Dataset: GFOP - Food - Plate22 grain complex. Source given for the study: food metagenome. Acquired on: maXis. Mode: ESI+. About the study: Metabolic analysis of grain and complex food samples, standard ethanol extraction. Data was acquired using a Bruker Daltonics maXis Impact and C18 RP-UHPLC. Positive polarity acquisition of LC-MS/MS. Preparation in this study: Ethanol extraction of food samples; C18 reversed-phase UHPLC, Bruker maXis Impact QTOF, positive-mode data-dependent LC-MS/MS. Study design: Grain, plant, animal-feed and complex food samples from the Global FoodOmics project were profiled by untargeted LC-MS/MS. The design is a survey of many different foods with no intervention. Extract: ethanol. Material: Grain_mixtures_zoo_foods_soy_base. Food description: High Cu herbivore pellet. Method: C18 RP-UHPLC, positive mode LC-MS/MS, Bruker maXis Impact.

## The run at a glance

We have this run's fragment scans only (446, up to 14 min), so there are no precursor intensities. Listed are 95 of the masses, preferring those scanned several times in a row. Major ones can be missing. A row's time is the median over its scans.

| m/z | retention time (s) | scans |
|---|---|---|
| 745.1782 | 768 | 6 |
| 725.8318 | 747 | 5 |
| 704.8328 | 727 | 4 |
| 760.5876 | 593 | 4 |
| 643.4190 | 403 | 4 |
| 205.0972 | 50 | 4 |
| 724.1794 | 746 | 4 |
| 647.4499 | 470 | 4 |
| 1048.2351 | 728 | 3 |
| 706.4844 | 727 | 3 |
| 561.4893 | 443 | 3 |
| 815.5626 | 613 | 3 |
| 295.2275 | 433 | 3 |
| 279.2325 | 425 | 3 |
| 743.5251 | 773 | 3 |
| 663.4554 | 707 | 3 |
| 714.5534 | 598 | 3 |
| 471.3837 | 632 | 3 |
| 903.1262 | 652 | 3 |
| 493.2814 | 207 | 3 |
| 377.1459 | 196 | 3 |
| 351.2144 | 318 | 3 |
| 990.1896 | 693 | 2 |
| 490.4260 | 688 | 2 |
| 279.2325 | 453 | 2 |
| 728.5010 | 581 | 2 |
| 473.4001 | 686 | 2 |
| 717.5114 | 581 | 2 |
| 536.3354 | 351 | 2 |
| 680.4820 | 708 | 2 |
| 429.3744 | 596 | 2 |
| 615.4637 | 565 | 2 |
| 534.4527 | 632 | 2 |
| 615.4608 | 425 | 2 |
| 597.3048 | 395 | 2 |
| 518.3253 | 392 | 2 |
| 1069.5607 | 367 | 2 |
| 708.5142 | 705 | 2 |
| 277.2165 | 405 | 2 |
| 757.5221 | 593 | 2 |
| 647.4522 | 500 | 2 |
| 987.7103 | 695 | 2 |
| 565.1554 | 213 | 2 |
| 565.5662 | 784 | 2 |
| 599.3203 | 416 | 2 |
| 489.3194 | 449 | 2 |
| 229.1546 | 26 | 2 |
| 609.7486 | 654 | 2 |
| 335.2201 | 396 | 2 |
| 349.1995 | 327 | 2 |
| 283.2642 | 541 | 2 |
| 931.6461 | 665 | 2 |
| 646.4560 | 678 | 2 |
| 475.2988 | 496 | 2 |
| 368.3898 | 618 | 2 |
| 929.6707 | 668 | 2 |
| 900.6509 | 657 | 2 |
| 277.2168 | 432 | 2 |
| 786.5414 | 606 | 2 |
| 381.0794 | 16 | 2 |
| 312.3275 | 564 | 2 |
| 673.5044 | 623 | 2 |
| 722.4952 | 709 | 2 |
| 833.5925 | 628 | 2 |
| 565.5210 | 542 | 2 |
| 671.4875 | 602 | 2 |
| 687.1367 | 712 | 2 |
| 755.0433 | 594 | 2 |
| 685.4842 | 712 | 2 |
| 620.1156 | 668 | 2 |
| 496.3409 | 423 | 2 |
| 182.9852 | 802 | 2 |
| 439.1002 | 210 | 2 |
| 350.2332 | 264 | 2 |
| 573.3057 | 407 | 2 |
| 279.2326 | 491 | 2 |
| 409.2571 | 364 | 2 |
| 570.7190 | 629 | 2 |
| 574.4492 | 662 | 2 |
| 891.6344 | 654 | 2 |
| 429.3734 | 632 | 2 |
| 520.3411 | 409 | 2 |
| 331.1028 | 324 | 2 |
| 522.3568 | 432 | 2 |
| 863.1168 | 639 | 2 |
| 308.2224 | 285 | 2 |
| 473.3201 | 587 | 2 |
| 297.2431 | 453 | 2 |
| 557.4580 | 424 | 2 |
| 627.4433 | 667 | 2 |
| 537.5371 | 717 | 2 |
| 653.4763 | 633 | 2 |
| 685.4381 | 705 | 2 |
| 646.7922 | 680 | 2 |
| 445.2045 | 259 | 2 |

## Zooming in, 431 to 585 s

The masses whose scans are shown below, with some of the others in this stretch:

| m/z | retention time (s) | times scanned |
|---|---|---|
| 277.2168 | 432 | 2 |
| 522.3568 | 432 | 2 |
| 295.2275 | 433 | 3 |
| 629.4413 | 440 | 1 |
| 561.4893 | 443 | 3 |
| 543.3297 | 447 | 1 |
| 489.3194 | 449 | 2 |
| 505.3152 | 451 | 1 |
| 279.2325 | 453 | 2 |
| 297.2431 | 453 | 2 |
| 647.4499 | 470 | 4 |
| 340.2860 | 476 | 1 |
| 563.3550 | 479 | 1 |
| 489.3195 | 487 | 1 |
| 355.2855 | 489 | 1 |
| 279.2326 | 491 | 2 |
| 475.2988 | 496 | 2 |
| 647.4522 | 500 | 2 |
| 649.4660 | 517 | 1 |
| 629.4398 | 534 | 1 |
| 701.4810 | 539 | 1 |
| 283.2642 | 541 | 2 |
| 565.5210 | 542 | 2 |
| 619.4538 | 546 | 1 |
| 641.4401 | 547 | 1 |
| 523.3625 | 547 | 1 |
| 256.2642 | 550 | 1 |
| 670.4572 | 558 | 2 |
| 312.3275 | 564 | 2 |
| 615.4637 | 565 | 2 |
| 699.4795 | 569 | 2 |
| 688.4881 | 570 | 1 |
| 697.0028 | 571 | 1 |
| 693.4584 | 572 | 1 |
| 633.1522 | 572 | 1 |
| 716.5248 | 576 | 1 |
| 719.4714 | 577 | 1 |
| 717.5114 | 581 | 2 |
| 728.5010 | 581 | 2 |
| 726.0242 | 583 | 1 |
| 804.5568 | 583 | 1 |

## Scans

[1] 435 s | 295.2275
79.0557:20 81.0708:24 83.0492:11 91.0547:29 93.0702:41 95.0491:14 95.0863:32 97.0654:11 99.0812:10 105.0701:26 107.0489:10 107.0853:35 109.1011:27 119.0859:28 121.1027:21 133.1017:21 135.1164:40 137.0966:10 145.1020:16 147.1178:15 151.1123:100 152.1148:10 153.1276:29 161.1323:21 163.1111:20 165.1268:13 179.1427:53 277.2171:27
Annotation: Likely formula C18H30O3 ([M+H]+, ion C18H31O3+). Estimated probability 0.82.
Peak assignments:
  m/z 81.0708 C6H9+
  m/z 83.0492 C5H7O+
  m/z 91.0547 C7H7+
  m/z 93.0702 C7H9+
  m/z 95.0491 C6H7O+
  m/z 95.0863 C7H11+
  m/z 97.0654 C6H9O+
  m/z 99.0812 C6H11O+
  m/z 105.0701 C8H9+
  m/z 107.0489 C7H7O+
  m/z 107.0853 C8H11+
  m/z 109.1011 C8H13+
  m/z 119.0859 C9H11+
  m/z 133.1017 C10H13+
  m/z 135.1164 C10H15+
  m/z 137.0966 C9H13O+
  m/z 145.1020 C11H13+
  m/z 147.1178 C11H15+
  m/z 151.1123 C10H15O+
  m/z 153.1276 C10H17O+
  m/z 161.1323 C12H17+
  m/z 163.1111 C11H15O+
  m/z 165.1268 C11H17O+
  m/z 179.1427 C12H19O+
  m/z 277.2171 C18H29O2+

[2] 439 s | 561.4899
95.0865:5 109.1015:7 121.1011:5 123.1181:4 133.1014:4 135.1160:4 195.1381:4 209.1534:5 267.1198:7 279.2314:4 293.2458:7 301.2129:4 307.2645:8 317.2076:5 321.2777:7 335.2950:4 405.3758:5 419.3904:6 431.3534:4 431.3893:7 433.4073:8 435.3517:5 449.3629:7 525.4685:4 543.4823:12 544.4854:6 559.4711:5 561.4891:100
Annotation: The ion is C36H65O4+. Estimated probability 0.93. Likely class: Fatty Acyls.
Peak assignments:
  m/z 95.0865 C7H11+
  m/z 109.1015 C8H13+
  m/z 121.1011 C9H13+
  m/z 133.1014 C10H13+
  m/z 135.1160 C10H15+
  m/z 195.1381 C12H19O2+
  m/z 209.1534 C13H21O2+
  m/z 279.2314 C18H31O2+
  m/z 293.2458 C19H33O2+
  m/z 307.2645 C20H35O2+
  m/z 321.2777 C21H37O2+
  m/z 335.2950 C22H39O2+
  m/z 405.3758 C27H49O2+
  m/z 419.3904 C28H51O2+
  m/z 431.3534 C28H47O3+
  m/z 431.3893 C29H51O2+
  m/z 433.4073 C29H53O2+
  m/z 449.3629 C28H49O4+
  m/z 525.4685 C36H61O2+
  m/z 561.4891 C36H65O4+ (precursor)

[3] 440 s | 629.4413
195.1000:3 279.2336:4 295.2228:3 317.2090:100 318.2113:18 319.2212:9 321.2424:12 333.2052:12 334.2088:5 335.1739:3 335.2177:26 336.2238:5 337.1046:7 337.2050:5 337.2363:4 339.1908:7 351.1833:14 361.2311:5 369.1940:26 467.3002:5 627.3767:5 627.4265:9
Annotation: Likely formula C36H62O7 ([M+Na]+, ion C36H62NaO7+). Estimated probability 0.80. Likely class: Fatty Acyls.
Peak assignments:
  m/z 279.2336 C18H31O2+
  m/z 317.2090 C18H30NaO3+
  m/z 335.2177 C18H32NaO4+

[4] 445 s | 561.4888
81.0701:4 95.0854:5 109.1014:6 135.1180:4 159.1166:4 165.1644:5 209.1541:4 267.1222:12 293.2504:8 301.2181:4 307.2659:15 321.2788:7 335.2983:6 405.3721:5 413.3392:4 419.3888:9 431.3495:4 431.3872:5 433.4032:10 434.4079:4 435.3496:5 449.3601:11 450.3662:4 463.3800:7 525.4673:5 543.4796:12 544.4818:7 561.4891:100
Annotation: The ion is C36H65O4+. Estimated probability 0.99. Likely class: Fatty Acyls.
Peak assignments:
  m/z 81.0701 C6H9+
  m/z 95.0854 C7H11+
  m/z 109.1014 C8H13+
  m/z 135.1180 C10H15+
  m/z 159.1166 C12H15+
  m/z 165.1644 C12H21+
  m/z 209.1541 C13H21O2+
  m/z 301.2181 C20H29O2+
  m/z 321.2788 C21H37O2+
  m/z 405.3721 C27H49O2+
  m/z 419.3888 C28H51O2+
  m/z 431.3495 C28H47O3+
  m/z 431.3872 C29H51O2+
  m/z 433.4032 C29H53O2+
  m/z 435.3496 C27H47O4+
  m/z 449.3601 C28H49O4+
  m/z 463.3800 C29H51O4+
  m/z 525.4673 C36H61O2+
  m/z 543.4796 C36H63O3+
  m/z 544.4818 C36H64O3+•
  m/z 561.4891 C36H65O4+ (precursor)

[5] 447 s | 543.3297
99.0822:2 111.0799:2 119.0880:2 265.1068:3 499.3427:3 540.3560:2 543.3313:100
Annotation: Best ion formula, uncertain: C30H48NaO7+. Estimated probability 0.50.
Peak assignments:
  m/z 111.0799 C7H11O+
  m/z 265.1068 C14H17O5+
  m/z 499.3427 C29H48NaO5+
  m/z 543.3313 C30H48NaO7+ (precursor)
Structure candidates for C30H48O7 [M+Na]+, most likely first:
  0.11 Platicodigenin, CC1(C)CCC2(C(=O)O)C(O)CC3(C)C(=CCC4C5(C)CC(O)C(O)C(CO)(CO)C5CCC43C)C2C1
  0.03 CC1(C)CCC2(C(=O)O)CCC3(C)C(=CCC4C5(C)CC(O)C(O)C(CO)(CO)C5CCC43C)C2C1O
  0.86 other

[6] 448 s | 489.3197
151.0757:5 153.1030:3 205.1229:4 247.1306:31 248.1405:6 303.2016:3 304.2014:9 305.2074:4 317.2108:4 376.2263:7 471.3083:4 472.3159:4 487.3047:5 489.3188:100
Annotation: Candidate ion formulas, none certain: C25H41N6O4+ 0.23. Neutral losses: H2O to 471.3083. Low-mass fragments fit 153.1030 C8H13N2O+.

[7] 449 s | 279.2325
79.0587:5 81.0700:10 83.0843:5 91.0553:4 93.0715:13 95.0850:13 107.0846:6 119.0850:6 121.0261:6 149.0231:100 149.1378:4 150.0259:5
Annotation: The ion is C18H31O2+. This ion alone may not settle the call. Much of the strong signal is not assigned to this ion.

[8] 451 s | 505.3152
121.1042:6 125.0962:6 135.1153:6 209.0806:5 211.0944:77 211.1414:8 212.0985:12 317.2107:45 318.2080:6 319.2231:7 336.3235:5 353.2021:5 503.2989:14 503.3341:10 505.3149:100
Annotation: Best ion formula, uncertain: C27H46NaO7+. Estimated probability 0.87.
Peak assignments:
  m/z 125.0962 C8H13O+
  m/z 209.0806 C11H13O4+
  m/z 211.0944 C9H16NaO4+
  m/z 319.2231 C18H32NaO3+
  m/z 505.3149 C27H46NaO7+ (precursor)

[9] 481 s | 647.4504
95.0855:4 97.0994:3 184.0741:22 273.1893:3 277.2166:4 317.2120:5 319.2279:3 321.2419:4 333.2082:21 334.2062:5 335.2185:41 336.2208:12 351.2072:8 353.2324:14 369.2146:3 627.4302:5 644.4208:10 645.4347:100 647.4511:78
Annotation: Best ion formula, uncertain: C36H64NaO8+. The call may need more than this one scan.

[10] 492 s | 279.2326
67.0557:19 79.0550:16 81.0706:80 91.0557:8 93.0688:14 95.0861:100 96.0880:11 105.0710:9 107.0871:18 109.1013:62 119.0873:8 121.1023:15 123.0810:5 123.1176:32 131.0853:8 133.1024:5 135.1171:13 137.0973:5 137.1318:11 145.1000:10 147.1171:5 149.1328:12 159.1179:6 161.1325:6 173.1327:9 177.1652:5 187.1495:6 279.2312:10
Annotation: Probably FA 18:3, C18H30O2, as [M+H]+. Estimated probability 0.82.
Peak assignments:
  m/z 79.0550 C6H7+
  m/z 81.0706 C6H9+
  m/z 95.0861 C7H11+
  m/z 105.0710 C8H9+
  m/z 109.1013 C8H13+
  m/z 121.1023 C9H13+
  m/z 123.0810 C8H11O+
  m/z 123.1176 C9H15+
  m/z 131.0853 C10H11+
  m/z 133.1024 C10H13+
  m/z 135.1171 C10H15+
  m/z 137.1318 C10H17+
  m/z 147.1171 C11H15+
  m/z 149.1328 C11H17+
  m/z 161.1325 C12H17+
  m/z 279.2312 C18H31O2+ (precursor)

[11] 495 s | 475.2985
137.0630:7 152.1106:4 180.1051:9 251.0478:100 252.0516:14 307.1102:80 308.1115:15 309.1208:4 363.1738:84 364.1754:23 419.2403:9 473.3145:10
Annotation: Likely formula C28H43O4P ([M+H]+, ion C28H44O4P+). Estimated probability 0.90.
Peak assignments:
  m/z 307.1102 C16H20O4P+
  m/z 363.1738 C20H28O4P+

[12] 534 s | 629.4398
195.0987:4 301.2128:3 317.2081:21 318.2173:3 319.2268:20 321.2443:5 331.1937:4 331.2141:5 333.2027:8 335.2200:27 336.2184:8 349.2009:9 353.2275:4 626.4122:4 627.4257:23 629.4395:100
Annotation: Likely formula C36H62O7 ([M+Na]+, ion C36H62NaO7+). Estimated probability 0.73.
Peak assignments:
  m/z 195.0987 C9H16NaO3+
  m/z 301.2128 C18H30NaO2+
  m/z 317.2081 C18H30NaO3+
  m/z 321.2443 C20H33O3+
  m/z 331.2141 C17H31O6+
  m/z 333.2027 C18H30NaO4+
  m/z 629.4395 C36H62NaO7+ (precursor)

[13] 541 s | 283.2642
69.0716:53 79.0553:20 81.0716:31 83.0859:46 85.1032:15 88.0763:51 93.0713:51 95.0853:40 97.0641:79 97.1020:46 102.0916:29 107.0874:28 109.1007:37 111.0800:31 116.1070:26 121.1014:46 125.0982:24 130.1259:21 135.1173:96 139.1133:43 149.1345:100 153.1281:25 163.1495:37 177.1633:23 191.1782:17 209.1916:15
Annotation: The ion is C18H35O2+. This scan alone may not settle the call.

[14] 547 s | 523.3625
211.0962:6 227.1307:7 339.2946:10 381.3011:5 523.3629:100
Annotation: Best ion formula, uncertain: C28H52NaO7+. This scan alone may not settle the call.

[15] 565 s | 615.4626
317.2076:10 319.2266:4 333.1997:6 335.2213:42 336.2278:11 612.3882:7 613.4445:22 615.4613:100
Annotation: Best ion formula, uncertain: C36H64NaO6+. Estimated probability 0.56.
Peak assignments:
  m/z 317.2076 C18H30NaO3+
  m/z 615.4613 C36H64NaO6+ (precursor)

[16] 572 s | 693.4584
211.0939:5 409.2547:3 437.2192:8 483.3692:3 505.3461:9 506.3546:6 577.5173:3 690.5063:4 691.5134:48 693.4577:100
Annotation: The ion is C37H66NaO10+. This scan alone may not settle the call.

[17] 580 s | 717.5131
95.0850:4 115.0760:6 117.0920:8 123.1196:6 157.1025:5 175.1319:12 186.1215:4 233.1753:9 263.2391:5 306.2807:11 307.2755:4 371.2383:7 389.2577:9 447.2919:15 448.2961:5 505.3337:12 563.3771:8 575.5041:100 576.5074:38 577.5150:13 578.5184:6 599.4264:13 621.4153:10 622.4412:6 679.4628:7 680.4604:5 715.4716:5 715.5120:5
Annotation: Low-mass fragments fit 117.0920 C6H13O2+, 115.0760 C6H11O2+.

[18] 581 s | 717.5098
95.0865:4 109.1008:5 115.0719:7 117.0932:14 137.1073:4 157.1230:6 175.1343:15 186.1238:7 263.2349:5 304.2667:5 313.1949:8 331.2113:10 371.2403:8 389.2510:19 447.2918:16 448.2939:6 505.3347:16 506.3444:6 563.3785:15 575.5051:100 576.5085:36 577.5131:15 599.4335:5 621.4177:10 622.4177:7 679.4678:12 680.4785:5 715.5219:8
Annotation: Low-mass fragments fit 157.1230 C9H17O2+, 109.1008 C8H13+.

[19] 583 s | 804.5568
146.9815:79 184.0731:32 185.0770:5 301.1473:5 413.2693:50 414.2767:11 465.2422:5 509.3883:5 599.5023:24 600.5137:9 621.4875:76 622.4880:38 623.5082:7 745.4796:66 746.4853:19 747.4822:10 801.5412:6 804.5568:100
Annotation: A weak lead: PC 36:4, C44H80NO8P, [M+Na]+. Estimated probability 0.59.
Peak assignments:
  m/z 146.9815 C2H5NaO4P+
  m/z 465.2422 C25H38O6P+
  m/z 745.4796 C41H71NaO8P+
  m/z 804.5568 C44H80NNaO8P+ (precursor)

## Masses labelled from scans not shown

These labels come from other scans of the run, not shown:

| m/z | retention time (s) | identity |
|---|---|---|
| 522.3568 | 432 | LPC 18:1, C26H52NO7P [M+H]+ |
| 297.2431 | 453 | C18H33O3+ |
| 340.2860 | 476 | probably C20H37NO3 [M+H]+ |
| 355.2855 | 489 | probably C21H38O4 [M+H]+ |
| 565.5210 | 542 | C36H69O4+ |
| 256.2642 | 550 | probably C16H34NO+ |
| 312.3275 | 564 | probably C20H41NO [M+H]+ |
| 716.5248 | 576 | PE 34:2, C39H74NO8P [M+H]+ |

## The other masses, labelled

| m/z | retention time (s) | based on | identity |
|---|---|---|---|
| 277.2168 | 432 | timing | probably [M+H-H2O]+ of the molecule that gives 295.2275 (C18H30O3) |
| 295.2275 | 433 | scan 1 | probably C18H30O3 [M+H]+ |
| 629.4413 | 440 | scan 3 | probably C36H62O7 [M+Na]+ |
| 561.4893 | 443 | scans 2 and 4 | C36H65O4+ |
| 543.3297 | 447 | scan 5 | tentatively C30H48NaO7+ |
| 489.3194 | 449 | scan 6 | no label |
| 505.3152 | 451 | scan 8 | tentatively C27H46NaO7+ |
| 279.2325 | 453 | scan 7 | probably C18H31O2+ (the spectrum may be mixed) |
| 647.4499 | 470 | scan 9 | tentatively C36H64NaO8+ |
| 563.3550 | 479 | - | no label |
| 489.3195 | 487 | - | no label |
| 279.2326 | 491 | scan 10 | likely FA 18:3, C18H30O2 [M+H]+ |
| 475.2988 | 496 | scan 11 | probably C28H43O4P [M+H]+ |
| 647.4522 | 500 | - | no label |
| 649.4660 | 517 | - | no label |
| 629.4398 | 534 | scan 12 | probably C36H62O7 [M+Na]+ |
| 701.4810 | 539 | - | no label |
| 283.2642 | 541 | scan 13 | probably C18H35O2+ |
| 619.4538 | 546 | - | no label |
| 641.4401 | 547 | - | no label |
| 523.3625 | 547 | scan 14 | tentatively C28H52NaO7+ |
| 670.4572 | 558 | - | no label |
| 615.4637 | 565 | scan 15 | tentatively C36H64NaO6+ |
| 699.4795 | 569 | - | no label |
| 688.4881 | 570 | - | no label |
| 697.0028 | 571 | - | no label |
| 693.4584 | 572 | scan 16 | probably C37H66NaO10+ |
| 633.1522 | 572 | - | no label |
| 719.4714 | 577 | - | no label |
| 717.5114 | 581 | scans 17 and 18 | no label |
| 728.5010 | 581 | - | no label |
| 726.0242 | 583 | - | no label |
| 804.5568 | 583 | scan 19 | tentatively PC 36:4, C44H80NO8P [M+Na]+ |

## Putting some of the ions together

- At 433 s, 2 masses probably come from one molecule, C18H30O3: 295.2275 [M+H]+ and 277.2168 [M+H-H2O]+.